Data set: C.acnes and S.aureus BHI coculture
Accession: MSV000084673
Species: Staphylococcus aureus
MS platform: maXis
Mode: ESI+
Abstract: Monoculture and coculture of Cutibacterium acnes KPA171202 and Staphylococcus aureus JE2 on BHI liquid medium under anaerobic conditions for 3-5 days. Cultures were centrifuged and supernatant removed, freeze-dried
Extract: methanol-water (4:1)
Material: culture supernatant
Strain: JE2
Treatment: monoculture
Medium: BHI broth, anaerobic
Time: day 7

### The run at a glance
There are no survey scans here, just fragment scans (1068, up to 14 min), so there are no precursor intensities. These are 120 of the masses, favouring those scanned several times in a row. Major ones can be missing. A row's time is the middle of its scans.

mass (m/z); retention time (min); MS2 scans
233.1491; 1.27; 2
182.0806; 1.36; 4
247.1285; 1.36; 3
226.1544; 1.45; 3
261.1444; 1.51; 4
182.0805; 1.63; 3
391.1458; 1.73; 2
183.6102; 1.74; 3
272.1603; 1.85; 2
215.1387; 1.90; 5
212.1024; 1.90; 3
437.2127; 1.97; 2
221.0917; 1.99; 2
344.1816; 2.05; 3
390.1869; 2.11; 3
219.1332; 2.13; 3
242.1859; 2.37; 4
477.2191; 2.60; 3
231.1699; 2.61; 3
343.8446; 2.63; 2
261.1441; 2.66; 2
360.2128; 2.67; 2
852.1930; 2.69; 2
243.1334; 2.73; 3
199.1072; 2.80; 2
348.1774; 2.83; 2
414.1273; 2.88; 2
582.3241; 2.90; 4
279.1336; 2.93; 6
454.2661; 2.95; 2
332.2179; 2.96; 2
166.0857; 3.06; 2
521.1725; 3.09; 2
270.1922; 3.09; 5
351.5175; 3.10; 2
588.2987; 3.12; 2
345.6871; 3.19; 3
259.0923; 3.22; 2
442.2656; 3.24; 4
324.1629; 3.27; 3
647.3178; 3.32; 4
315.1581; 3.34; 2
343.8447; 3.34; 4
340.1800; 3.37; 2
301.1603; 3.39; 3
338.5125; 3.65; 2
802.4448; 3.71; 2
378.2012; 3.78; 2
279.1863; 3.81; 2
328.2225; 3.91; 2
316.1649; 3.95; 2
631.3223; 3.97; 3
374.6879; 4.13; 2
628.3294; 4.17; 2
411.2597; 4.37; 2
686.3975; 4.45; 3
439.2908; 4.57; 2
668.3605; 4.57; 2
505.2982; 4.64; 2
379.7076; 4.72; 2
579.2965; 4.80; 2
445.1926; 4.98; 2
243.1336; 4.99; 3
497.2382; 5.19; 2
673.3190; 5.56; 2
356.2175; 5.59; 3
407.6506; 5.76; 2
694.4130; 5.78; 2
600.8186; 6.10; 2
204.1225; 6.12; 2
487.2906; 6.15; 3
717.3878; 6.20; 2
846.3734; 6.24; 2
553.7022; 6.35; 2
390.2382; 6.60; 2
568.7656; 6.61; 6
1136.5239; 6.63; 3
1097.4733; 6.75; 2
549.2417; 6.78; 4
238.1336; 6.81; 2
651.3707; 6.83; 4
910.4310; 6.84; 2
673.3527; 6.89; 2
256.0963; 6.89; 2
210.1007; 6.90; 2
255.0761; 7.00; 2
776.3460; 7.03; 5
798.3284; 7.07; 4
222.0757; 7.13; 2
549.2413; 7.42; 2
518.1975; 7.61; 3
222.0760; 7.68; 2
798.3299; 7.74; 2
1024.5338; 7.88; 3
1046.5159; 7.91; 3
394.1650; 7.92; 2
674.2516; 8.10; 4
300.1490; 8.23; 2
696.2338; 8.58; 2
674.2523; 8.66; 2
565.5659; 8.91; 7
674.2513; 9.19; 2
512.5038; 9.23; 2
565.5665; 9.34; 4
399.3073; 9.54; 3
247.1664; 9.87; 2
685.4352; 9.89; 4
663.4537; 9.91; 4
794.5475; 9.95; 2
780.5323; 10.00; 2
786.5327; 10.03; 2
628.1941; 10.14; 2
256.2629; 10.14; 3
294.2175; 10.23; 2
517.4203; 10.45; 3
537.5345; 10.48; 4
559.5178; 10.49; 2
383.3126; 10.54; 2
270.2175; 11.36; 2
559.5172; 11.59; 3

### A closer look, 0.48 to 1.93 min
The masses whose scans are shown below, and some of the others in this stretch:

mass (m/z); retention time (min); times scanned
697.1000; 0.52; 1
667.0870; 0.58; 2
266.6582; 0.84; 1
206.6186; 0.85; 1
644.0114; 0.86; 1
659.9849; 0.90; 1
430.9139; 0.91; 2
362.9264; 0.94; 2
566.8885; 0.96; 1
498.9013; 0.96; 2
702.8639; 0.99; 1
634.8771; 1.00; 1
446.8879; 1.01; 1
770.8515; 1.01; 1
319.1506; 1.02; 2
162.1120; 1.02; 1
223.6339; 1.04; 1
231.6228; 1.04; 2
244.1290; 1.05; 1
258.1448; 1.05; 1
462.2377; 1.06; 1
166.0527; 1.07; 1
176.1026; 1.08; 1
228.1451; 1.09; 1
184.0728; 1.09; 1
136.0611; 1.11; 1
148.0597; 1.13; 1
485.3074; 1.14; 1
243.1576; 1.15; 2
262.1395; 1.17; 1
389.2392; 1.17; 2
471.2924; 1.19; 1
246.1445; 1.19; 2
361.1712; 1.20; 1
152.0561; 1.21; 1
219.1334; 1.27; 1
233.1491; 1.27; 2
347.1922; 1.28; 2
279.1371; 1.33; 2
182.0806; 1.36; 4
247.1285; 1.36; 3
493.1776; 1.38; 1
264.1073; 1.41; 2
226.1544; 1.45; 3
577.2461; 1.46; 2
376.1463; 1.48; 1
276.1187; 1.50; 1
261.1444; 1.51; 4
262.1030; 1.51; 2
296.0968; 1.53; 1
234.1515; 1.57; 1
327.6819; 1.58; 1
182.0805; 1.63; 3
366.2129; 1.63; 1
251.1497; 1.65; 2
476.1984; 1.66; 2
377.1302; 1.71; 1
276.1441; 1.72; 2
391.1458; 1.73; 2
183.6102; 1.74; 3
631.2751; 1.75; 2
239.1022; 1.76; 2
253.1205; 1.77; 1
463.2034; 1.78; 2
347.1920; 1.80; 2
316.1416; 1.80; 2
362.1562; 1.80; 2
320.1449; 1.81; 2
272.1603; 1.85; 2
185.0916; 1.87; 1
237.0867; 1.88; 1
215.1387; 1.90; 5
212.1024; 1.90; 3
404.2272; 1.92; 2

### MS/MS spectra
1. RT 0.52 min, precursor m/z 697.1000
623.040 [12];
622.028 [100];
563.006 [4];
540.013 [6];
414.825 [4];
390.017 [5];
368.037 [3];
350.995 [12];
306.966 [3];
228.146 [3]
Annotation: Unassigned.

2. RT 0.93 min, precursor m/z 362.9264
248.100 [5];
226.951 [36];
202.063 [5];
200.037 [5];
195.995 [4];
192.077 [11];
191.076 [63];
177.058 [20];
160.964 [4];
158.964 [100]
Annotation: Reads as salt cluster ion.

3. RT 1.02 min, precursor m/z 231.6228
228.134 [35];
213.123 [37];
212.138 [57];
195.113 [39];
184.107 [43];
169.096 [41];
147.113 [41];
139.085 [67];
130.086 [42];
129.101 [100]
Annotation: Not annotated.

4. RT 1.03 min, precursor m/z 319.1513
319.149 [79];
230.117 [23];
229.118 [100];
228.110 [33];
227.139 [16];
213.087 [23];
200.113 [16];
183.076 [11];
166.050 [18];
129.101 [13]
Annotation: By mass alone: 129.101 C6H13N2O+.

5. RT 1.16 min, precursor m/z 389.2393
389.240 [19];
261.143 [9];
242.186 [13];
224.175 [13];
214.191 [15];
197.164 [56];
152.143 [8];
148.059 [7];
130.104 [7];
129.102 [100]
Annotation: C17H33N4O6+; most likely C17H32N4O6 as [M+H]+. No structure assigned. Likely class: Polypeptides.
Possible structures for C17H32N4O6 [M+H]+ (probability): Lys-Leu-Glu, CC(C)CC(NC(=O)C(N)CCCCN)C(=O)NC(CCC(=O)O)C(=O)O (0.08); Lys-Ile-Glu, CCC(C)C(NC(=O)C(N)CCCCN)C(=O)NC(CCC(=O)O)C(=O)O (0.06); other (0.86)
Assigned peaks: 129.102: C6H13N2O+; 148.059: C5H10NO4+; 152.143: C10H18N+; 197.164: C11H21N2O+; 214.191: C11H24N3O+; 224.175: C12H22N3O+; 242.186: C12H24N3O2+; 261.143: C11H21N2O5+; 389.240: precursor

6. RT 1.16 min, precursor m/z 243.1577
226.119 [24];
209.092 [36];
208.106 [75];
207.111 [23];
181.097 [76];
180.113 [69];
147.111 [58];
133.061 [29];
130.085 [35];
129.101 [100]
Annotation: No annotation.

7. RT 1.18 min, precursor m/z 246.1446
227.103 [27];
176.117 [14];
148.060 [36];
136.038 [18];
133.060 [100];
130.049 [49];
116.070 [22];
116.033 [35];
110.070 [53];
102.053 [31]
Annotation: Best ion formula, uncertain: C10H20N3O4+. Likely class: Carboxylic acids and derivatives.
Possible structures for C10H19N3O4 [M+H]+ (probability): 4-amino-2-(6-aminohexanoylamino)-4-oxobutanoic acid, NCCCCCC(=O)NC(CC(N)=O)C(=O)O (0.17); leucylasparagine, CC(C)CC(N)C(=O)NC(CC(N)=O)C(=O)O (0.04); CCCNC(C)C(=O)NC(CC(N)=O)C(=O)O (in silico) (0.03); other (0.76)
Assigned peaks: 110.070: C5H8N3+; 116.033: C4H6NO3+; 116.070: C5H10NO2+; 130.049: C5H8NO3+; 133.060: C4H9N2O3+; 148.060: C5H10NO4+ (loss of C5H10N2)

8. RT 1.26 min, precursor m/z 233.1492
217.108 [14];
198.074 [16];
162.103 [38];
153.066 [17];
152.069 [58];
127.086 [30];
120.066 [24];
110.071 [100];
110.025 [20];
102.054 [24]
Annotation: Best ion formula, uncertain: C10H21N2O4+. A better scan would help confirm this. Much of the strong signal is not assigned to this ion.

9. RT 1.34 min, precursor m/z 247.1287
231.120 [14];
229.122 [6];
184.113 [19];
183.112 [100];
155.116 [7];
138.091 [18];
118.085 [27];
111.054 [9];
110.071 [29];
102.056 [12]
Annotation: Best ion formula, uncertain: C10H19N2O5+. A better scan would help confirm this.
Assigned peaks: 111.054: C5H7N2O+; 118.085: C5H12NO2+; 138.091: C8H12NO+; 183.112: C9H15N2O2+ (loss of CH2O2 + H2O)

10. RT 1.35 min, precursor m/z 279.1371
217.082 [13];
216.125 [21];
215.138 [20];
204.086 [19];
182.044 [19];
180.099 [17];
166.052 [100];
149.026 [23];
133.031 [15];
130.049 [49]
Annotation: By mass alone: 130.049 C5H8NO3+.

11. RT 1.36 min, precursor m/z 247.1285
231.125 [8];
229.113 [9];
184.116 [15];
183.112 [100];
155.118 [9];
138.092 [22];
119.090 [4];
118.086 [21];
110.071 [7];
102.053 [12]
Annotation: Tentatively H-glu-val-oh, CC(C)C(NC(=O)C(N)CCC(=O)O)C(=O)O or a related isomer (C10H18N2O5, [M+H]+). Likely class: Carboxylic acids and derivatives.
Assigned peaks: 118.086: C5H12NO2+; 155.118: C8H15N2O+ (loss of C2H4O4); 183.112: C9H15N2O2+ (loss of CH2O2 + H2O)

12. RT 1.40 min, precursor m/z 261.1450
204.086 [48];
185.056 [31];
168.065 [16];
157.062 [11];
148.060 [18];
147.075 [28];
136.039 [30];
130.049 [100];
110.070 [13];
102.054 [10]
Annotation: Best ion formula, uncertain: C11H21N2O5+. A better scan would help confirm this.
Assigned peaks: 102.054: C4H8NO2+; 130.049: C5H8NO3+; 136.039: C7H6NO2+; 147.075: C5H11N2O3+; 148.060: C5H10NO4+; 168.065: C8H10NO3+; 204.086: C8H14NO5+ (loss of C3H7N)

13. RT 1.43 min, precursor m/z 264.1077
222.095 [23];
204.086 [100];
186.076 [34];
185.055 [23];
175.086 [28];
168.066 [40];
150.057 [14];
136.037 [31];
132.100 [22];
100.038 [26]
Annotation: C10H18NO7+; most likely C10H17NO7 as [M+H]+. No structure assigned. A better scan would help confirm this.
Assigned peaks: 132.100: C6H14NO2+; 168.066: C8H10NO3+; 186.076: C8H12NO4+ (loss of C2H6O3); 204.086: C8H14NO5+ (loss of C2H4O2)

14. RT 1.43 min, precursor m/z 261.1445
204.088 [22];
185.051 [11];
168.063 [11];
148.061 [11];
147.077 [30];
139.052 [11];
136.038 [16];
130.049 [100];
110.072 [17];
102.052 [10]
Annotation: C11H21N2O5+; most likely C11H20N2O5 as [M+H]+. No structure assigned. Likely class: Carboxylic acids and derivatives. A better scan would help confirm this.
Assigned peaks: 130.049: C5H8NO3+; 136.038: C7H6NO2+; 147.077: C5H11N2O3+; 148.061: C8H8N2O+•

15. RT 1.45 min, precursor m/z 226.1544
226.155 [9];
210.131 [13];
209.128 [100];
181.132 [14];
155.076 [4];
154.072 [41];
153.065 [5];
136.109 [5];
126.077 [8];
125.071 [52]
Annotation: Best ion formula, uncertain: C11H20N3O2+. A better scan would help confirm this.
Assigned peaks: 125.071: C6H9N2O+; 153.065: C7H9N2O2+ (loss of C4H11N); 154.072: C7H10N2O2+•; 209.128: C11H17N2O2+ (loss of NH3); 226.155: precursor

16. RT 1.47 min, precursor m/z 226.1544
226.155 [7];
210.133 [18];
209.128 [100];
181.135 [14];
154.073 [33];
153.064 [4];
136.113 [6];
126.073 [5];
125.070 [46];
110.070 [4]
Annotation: Best ion formula, uncertain: C11H20N3O2+. A better scan would help confirm this.
Assigned peaks: 110.070: C5H8N3+; 125.070: C6H9N2O+; 153.064: C7H9N2O2+ (loss of C4H11N); 154.073: C7H10N2O2+•; 209.128: C11H17N2O2+ (loss of NH3); 226.155: precursor

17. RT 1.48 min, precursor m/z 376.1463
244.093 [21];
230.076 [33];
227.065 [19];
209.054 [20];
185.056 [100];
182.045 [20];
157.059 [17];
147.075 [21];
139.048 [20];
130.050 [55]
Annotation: Composition C13H22N5O8+; not identified further.
Assigned peaks: 130.050: C5H8NO3+; 147.075: C5H11N2O3+; 209.054: C9H9N2O4+; 227.065: C9H11N2O5+; 230.076: C8H12N3O5+

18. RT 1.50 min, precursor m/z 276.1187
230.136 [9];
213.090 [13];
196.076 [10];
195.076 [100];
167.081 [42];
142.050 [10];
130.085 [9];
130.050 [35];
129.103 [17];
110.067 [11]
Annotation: C10H18N3O6+; most likely C10H17N3O6 as [M+H]+. No structure assigned. Likely class: Carboxylic acids and derivatives.
Assigned peaks: 130.050: C5H8NO3+; 130.085: C6H12NO2+; 142.050: C6H8NO3+; 167.081: C8H11N2O2+; 195.076: C9H11N2O3+

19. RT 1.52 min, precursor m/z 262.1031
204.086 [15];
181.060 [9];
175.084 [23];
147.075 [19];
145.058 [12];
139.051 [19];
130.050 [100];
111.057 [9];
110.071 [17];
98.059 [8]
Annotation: C9H16N3O6+; most likely C9H15N3O6 as [M+H]+. No structure assigned. A better scan would help confirm this.
Possible structures for C9H15N3O6 [M+H]+ (probability): aspartylglutamine, NC(=O)CCC(NC(=O)C(N)CC(=O)O)C(=O)O (0.21); gamma-Glutamylasparagine, NC(=O)CC(NC(=O)CCC(N)C(=O)O)C(=O)O (0.08); Asn-Glu, NC(=O)CC(N)C(=O)NC(CCC(=O)O)C(=O)O (0.05); other (0.66)
Assigned peaks: 98.059: C5H8NO+; 110.071: C5H8N3+; 130.050: C5H8NO3+; 147.075: C5H11N2O3+; 181.060: C8H9N2O3+; 204.086: C8H14NO5+ (loss of CH2N2O)

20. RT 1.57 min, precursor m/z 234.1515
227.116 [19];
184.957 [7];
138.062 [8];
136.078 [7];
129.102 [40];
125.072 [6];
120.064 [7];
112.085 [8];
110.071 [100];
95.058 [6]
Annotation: Unknown.

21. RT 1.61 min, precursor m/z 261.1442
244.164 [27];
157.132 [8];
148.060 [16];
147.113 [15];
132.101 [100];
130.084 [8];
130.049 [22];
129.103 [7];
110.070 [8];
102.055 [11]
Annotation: C11H21N2O5+; most likely C11H20N2O5 as [M+H]+. No structure assigned. Likely class: Carboxylic acids and derivatives.
Assigned peaks: 102.055: C4H8NO2+; 129.103: C6H13N2O+; 130.049: C5H8NO3+; 132.101: C6H14NO2+; 147.113: C6H15N2O2+; 148.060: C5H10NO4+

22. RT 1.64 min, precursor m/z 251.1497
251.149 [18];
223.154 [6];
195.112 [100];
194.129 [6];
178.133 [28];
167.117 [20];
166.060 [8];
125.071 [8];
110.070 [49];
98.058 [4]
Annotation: Composition C12H19N4O2+; not identified further. Likely class: Carboxylic acids and derivatives.
Assigned peaks: 110.070: C5H8N3+; 125.071: C6H9N2O+; 166.060: C7H8N3O2+ (loss of C5H11N); 167.117: C9H15N2O+ (loss of C3H4N2O); 178.133: C10H16N3+ (loss of C2H3NO2); 194.129: C10H16N3O+ (loss of C2H3NO); 195.112: C10H15N2O2+ (loss of C2H4N2); 223.154: C11H19N4O+ (loss of CO); 251.149: precursor

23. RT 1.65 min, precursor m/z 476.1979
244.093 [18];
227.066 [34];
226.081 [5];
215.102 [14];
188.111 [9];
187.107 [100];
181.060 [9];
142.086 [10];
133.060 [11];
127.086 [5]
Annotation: Composition C18H30N5O10+; not identified further. Likely class: Polypeptides.
Assigned peaks: 127.086: C6H11N2O+; 133.060: C4H9N2O3+; 142.086: C7H12NO2+; 181.060: C8H9N2O3+; 187.107: C8H15N2O3+; 215.102: C9H15N2O4+; 226.081: C9H12N3O4+; 227.066: C9H11N2O5+; 244.093: C9H14N3O5+

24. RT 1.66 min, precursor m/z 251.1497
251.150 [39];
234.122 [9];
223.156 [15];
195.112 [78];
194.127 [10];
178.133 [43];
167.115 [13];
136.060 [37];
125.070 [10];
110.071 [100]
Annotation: C12H19N4O2+; most likely C12H18N4O2 as [M+H]+. No structure assigned. Likely class: Carboxylic acids and derivatives.
Possible structures for C12H18N4O2 [M+H]+ (probability): Cyclo(histidyl-leucyl), CC(C)CC1NC(=O)C(Cc2cnc[nH]2)NC1=O (0.37); other (0.63)
Assigned peaks: 110.071: C5H8N3+; 125.070: C6H9N2O+; 178.133: C10H16N3+ (loss of C2H3NO2); 194.127: C10H16N3O+ (loss of C2H3NO); 195.112: C10H15N2O2+ (loss of C2H4N2); 234.122: C12H16N3O2+ (loss of NH3); 251.150: precursor

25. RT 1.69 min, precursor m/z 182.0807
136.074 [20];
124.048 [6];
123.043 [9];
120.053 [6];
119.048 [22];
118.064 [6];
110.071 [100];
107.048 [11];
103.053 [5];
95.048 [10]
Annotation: Composition C9H12NO3+; not identified further. Another ion of the same compound would help confirm this. Much of the strong signal is not assigned to this ion.

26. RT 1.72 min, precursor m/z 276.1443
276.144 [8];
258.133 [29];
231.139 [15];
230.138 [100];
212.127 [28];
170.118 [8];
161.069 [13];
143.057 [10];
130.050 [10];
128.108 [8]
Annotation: Best ion formula, uncertain: C12H22NO6+. A better scan would help confirm this.
Assigned peaks: 130.050: C5H8NO3+; 212.127: C11H18NO3+ (loss of CH2O2 + H2O); 230.138: C11H20NO4+ (loss of CH2O2); 258.133: C12H20NO5+ (loss of H2O); 276.144: precursor

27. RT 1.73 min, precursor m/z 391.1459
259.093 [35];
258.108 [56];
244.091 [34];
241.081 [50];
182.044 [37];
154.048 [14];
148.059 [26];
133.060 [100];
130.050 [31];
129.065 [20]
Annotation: Tentatively Glu-Glu-Asn, NC(=O)CC(NC(=O)C(CCC(=O)O)NC(=O)C(N)CCC(=O)O)C(=O)O or a related isomer (C14H22N4O9, [M+H]+).
Assigned peaks: 129.065: C5H9N2O2+; 130.050: C5H8NO3+; 133.060: C4H9N2O3+; 148.059: C5H10NO4+; 154.048: C5H6N4O2+•; 182.044: C8H8NO4+; 241.081: C10H13N2O5+; 244.091: C9H14N3O5+; 258.108: C10H16N3O5+; 259.093: C13H13N3O3+•

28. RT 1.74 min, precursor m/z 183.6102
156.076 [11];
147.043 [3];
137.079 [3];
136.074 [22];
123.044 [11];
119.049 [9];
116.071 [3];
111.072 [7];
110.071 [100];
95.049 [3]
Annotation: Not annotated.

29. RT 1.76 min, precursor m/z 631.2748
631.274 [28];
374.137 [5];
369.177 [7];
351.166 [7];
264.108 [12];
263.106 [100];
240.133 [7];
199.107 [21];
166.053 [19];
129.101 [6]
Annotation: C26H43N6O10S+; most likely C26H42N6O10S as [M+H]+. No structure assigned. Likely class: Polypeptides.
Possible structures for C26H42N6O10S [M+H]+ (probability): CS(=O)CCC(NC(=O)C1CCCN1C(=O)C(CCC(=O)O)NC(=O)C(CCCCN)NC(=O)C1CCC(=O)N1)C(=O)O (in silico) (0.23); other (0.77)
Assigned peaks: 129.101: C6H13N2O+; 166.053: C5H12NO3S+; 199.107: C9H15N2O3+; 240.133: C11H18N3O3+; 351.166: C16H23N4O5+; 631.274: precursor

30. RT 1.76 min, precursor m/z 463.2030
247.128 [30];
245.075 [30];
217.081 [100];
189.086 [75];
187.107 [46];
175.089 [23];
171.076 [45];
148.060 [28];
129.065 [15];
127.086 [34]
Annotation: C18H31N4O10+; most likely C18H30N4O10 as [M+H]+. No structure assigned. Likely class: Polypeptides.
Possible structures for C18H30N4O10 [M+H]+ (probability): CC(C)C(NC(=O)C(CC(=O)O)NC(=O)C(N)C(C)O)C(=O)NC(CCC(=O)O)C(=O)O (in silico) (0.10); other (0.90)
Assigned peaks: 127.086: C6H11N2O+; 129.065: C5H9N2O2+; 148.060: C5H10NO4+; 171.076: C7H11N2O3+; 187.107: C8H15N2O3+; 189.086: C7H13N2O4+; 217.081: C8H13N2O5+; 245.075: C9H13N2O6+; 247.128: C10H19N2O5+

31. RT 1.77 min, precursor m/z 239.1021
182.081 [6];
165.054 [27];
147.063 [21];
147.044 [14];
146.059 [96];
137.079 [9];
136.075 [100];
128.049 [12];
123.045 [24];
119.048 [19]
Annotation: Gly-Tyr, NCC(=O)NC(Cc1ccc(O)cc1)C(=O)O or a close isomer (C11H14N2O4, [M+H]+). Likely class: Carboxylic acids and derivatives.
Assigned peaks: 119.048: C8H7O+; 128.049: C9H6N+; 136.075: C8H10NO+; 146.059: C9H8NO+ (loss of C2H7NO3); 147.044: C9H7O2+ (loss of C2H8N2O2); 165.054: C9H9O3+ (loss of C2H6N2O); 182.081: C9H12NO3+ (loss of C2H3NO)

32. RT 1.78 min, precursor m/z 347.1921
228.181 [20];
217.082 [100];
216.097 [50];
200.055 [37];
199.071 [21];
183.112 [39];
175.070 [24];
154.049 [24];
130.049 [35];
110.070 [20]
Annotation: C14H27N4O6+; most likely C14H26N4O6 as [M+H]+. No structure assigned. Likely class: Polypeptides.
Possible structures for C14H26N4O6 [M+H]+ (probability): Ile-Asn-Thr, CCC(C)C(N)C(=O)NC(CC(N)=O)C(=O)NC(C(=O)O)C(C)O (0.09); Leu-Asn-Thr, CC(C)CC(N)C(=O)NC(CC(N)=O)C(=O)NC(C(=O)O)C(C)O (0.08); other (0.83)
Assigned peaks: 110.070: C5H8N3+; 130.049: C5H8NO3+; 154.049: C7H8NO3+; 175.070: C6H11N2O4+; 183.112: C9H15N2O2+; 199.071: C8H11N2O4+; 216.097: C8H14N3O4+

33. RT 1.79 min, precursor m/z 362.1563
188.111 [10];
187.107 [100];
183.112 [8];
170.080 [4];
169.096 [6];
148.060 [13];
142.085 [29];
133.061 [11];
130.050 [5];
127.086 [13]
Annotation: Tentatively Asp-Val-Glu, CC(C)C(NC(=O)C(N)CC(=O)O)C(=O)NC(CCC(=O)O)C(=O)O or a related isomer (C14H23N3O8, [M+H]+).
Possible structures for C14H23N3O8 [M+H]+ (probability): Asp-Val-Glu, CC(C)C(NC(=O)C(N)CC(=O)O)C(=O)NC(CCC(=O)O)C(=O)O (0.33); other (0.67)
Assigned peaks: 127.086: C6H11N2O+; 130.050: C5H8NO3+; 133.061: C4H9N2O3+; 142.085: C7H12NO2+; 148.060: C5H10NO4+; 169.096: C8H13N2O2+; 170.080: C8H12NO3+; 183.112: C9H15N2O2+; 187.107: C8H15N2O3+

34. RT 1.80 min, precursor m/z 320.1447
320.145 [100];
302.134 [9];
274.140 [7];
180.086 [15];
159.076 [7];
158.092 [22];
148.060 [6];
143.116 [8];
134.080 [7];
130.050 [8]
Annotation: Best formula C12H21N3O7 as [M+H]+; not identified further.
Assigned peaks: 130.050: C5H8NO3+; 134.080: C5H12NO3+; 143.116: C7H15N2O+; 148.060: C5H10NO4+; 158.092: C6H12N3O2+; 159.076: C6H11N2O3+; 180.086: C6H14NO5+; 302.134: C12H20N3O6+ (loss of H2O); 320.145: precursor

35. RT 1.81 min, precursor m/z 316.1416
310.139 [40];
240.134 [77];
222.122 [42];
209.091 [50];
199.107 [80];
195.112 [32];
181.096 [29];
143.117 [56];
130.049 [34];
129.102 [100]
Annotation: By mass alone: 130.049 C5H8NO3+, 129.102 C6H13N2O+. Candidate ion formulas, none certain: C13H23N3O4P+, score 0.20.

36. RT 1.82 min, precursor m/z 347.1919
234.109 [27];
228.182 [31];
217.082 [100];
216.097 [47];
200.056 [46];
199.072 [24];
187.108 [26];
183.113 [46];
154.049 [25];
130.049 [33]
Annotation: C14H27N4O6+; most likely C14H26N4O6 as [M+H]+. No structure assigned. Likely class: Polypeptides.
Possible structures for C14H26N4O6 [M+H]+ (probability): Ile-Asn-Thr, CCC(C)C(N)C(=O)NC(CC(N)=O)C(=O)NC(C(=O)O)C(C)O (0.09); Leu-Asn-Thr, CC(C)CC(N)C(=O)NC(CC(N)=O)C(=O)NC(C(=O)O)C(C)O (0.08); other (0.83)
Assigned peaks: 130.049: C5H8NO3+; 154.049: C7H8NO3+; 183.113: C9H15N2O2+; 187.108: C8H15N2O3+; 216.097: C8H14N3O4+

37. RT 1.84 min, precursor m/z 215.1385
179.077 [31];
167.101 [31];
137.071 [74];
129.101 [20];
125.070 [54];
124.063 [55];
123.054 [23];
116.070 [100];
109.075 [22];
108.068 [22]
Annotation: Composition C10H19N2O3+; not identified further. Likely class: Carboxylic acids and derivatives. May be an in-source fragment.
Assigned peaks: 108.068: C6H8N2+•; 109.075: C6H9N2+; 116.070: C5H10NO2+ (loss of C5H9NO); 124.063: C6H8N2O+•; 125.070: C6H9N2O+ (loss of C4H10O2); 129.101: C6H13N2O+ (loss of C4H6O2); 137.071: C7H9N2O+

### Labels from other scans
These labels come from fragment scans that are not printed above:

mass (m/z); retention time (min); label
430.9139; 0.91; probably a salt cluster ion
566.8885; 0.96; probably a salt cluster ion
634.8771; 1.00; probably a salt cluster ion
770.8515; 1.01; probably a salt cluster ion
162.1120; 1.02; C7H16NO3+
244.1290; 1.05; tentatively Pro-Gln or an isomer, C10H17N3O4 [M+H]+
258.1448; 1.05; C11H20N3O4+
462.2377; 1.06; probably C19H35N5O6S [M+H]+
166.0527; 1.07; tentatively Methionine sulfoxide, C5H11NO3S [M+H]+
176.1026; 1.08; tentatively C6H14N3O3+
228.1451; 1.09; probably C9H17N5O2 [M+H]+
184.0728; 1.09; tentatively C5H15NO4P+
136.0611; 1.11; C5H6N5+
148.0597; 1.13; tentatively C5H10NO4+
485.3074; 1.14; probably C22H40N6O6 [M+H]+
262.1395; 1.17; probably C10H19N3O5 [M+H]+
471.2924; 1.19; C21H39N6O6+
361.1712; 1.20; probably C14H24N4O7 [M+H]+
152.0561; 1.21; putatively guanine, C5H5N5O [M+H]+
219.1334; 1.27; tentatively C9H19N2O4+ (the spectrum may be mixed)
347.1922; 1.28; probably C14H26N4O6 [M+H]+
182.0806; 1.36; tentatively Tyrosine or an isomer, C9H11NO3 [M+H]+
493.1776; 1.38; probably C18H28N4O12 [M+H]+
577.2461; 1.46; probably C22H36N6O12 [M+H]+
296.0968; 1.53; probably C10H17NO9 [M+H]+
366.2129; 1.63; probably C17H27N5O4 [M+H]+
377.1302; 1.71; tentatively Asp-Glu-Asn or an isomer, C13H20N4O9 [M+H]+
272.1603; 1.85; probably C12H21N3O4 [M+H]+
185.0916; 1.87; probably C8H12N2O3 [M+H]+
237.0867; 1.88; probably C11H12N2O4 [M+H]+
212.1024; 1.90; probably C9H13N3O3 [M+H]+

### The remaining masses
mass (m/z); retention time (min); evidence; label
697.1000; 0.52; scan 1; not assigned
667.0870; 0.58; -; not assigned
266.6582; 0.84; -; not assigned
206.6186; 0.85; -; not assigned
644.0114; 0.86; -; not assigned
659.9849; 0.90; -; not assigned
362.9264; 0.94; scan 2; probably a salt cluster ion
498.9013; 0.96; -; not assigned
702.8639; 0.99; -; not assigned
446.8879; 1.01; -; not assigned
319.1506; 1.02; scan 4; not assigned
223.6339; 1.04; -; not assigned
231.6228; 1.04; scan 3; not assigned
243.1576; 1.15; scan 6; not assigned
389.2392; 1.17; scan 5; probably C17H32N4O6 [M+H]+
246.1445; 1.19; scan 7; tentatively C10H20N3O4+
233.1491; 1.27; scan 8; tentatively C10H21N2O4+ (the spectrum may be mixed)
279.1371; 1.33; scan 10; not assigned
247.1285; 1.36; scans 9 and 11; tentatively H-glu-val-oh or an isomer, C10H18N2O5 [M+H]+
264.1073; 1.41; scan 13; probably C10H17NO7 [M+H]+
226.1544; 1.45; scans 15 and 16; tentatively C11H20N3O2+
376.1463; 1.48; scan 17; C13H22N5O8+
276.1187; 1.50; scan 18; probably C10H17N3O6 [M+H]+
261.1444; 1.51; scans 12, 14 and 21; probably C11H20N2O5 [M+H]+
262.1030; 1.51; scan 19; probably C9H15N3O6 [M+H]+
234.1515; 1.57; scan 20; not assigned
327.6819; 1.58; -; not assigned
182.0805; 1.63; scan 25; probably C9H12NO3+ (the spectrum may be mixed)
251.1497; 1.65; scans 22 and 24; probably C12H18N4O2 [M+H]+
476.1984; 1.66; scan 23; C18H30N5O10+
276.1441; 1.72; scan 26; tentatively C12H22NO6+
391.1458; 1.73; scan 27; tentatively Glu-Glu-Asn or an isomer, C14H22N4O9 [M+H]+
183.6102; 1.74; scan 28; not assigned
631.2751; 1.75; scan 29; probably C26H42N6O10S [M+H]+
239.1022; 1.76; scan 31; Gly-Tyr or an isomer, C11H14N2O4 [M+H]+
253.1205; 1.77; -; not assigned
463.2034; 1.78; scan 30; probably C18H30N4O10 [M+H]+
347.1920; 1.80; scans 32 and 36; probably C14H26N4O6 [M+H]+
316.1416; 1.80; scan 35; not assigned
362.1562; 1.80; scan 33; tentatively Asp-Val-Glu or an isomer, C14H23N3O8 [M+H]+
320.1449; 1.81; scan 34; probably C12H21N3O7 [M+H]+
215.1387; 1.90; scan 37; C10H19N2O3+
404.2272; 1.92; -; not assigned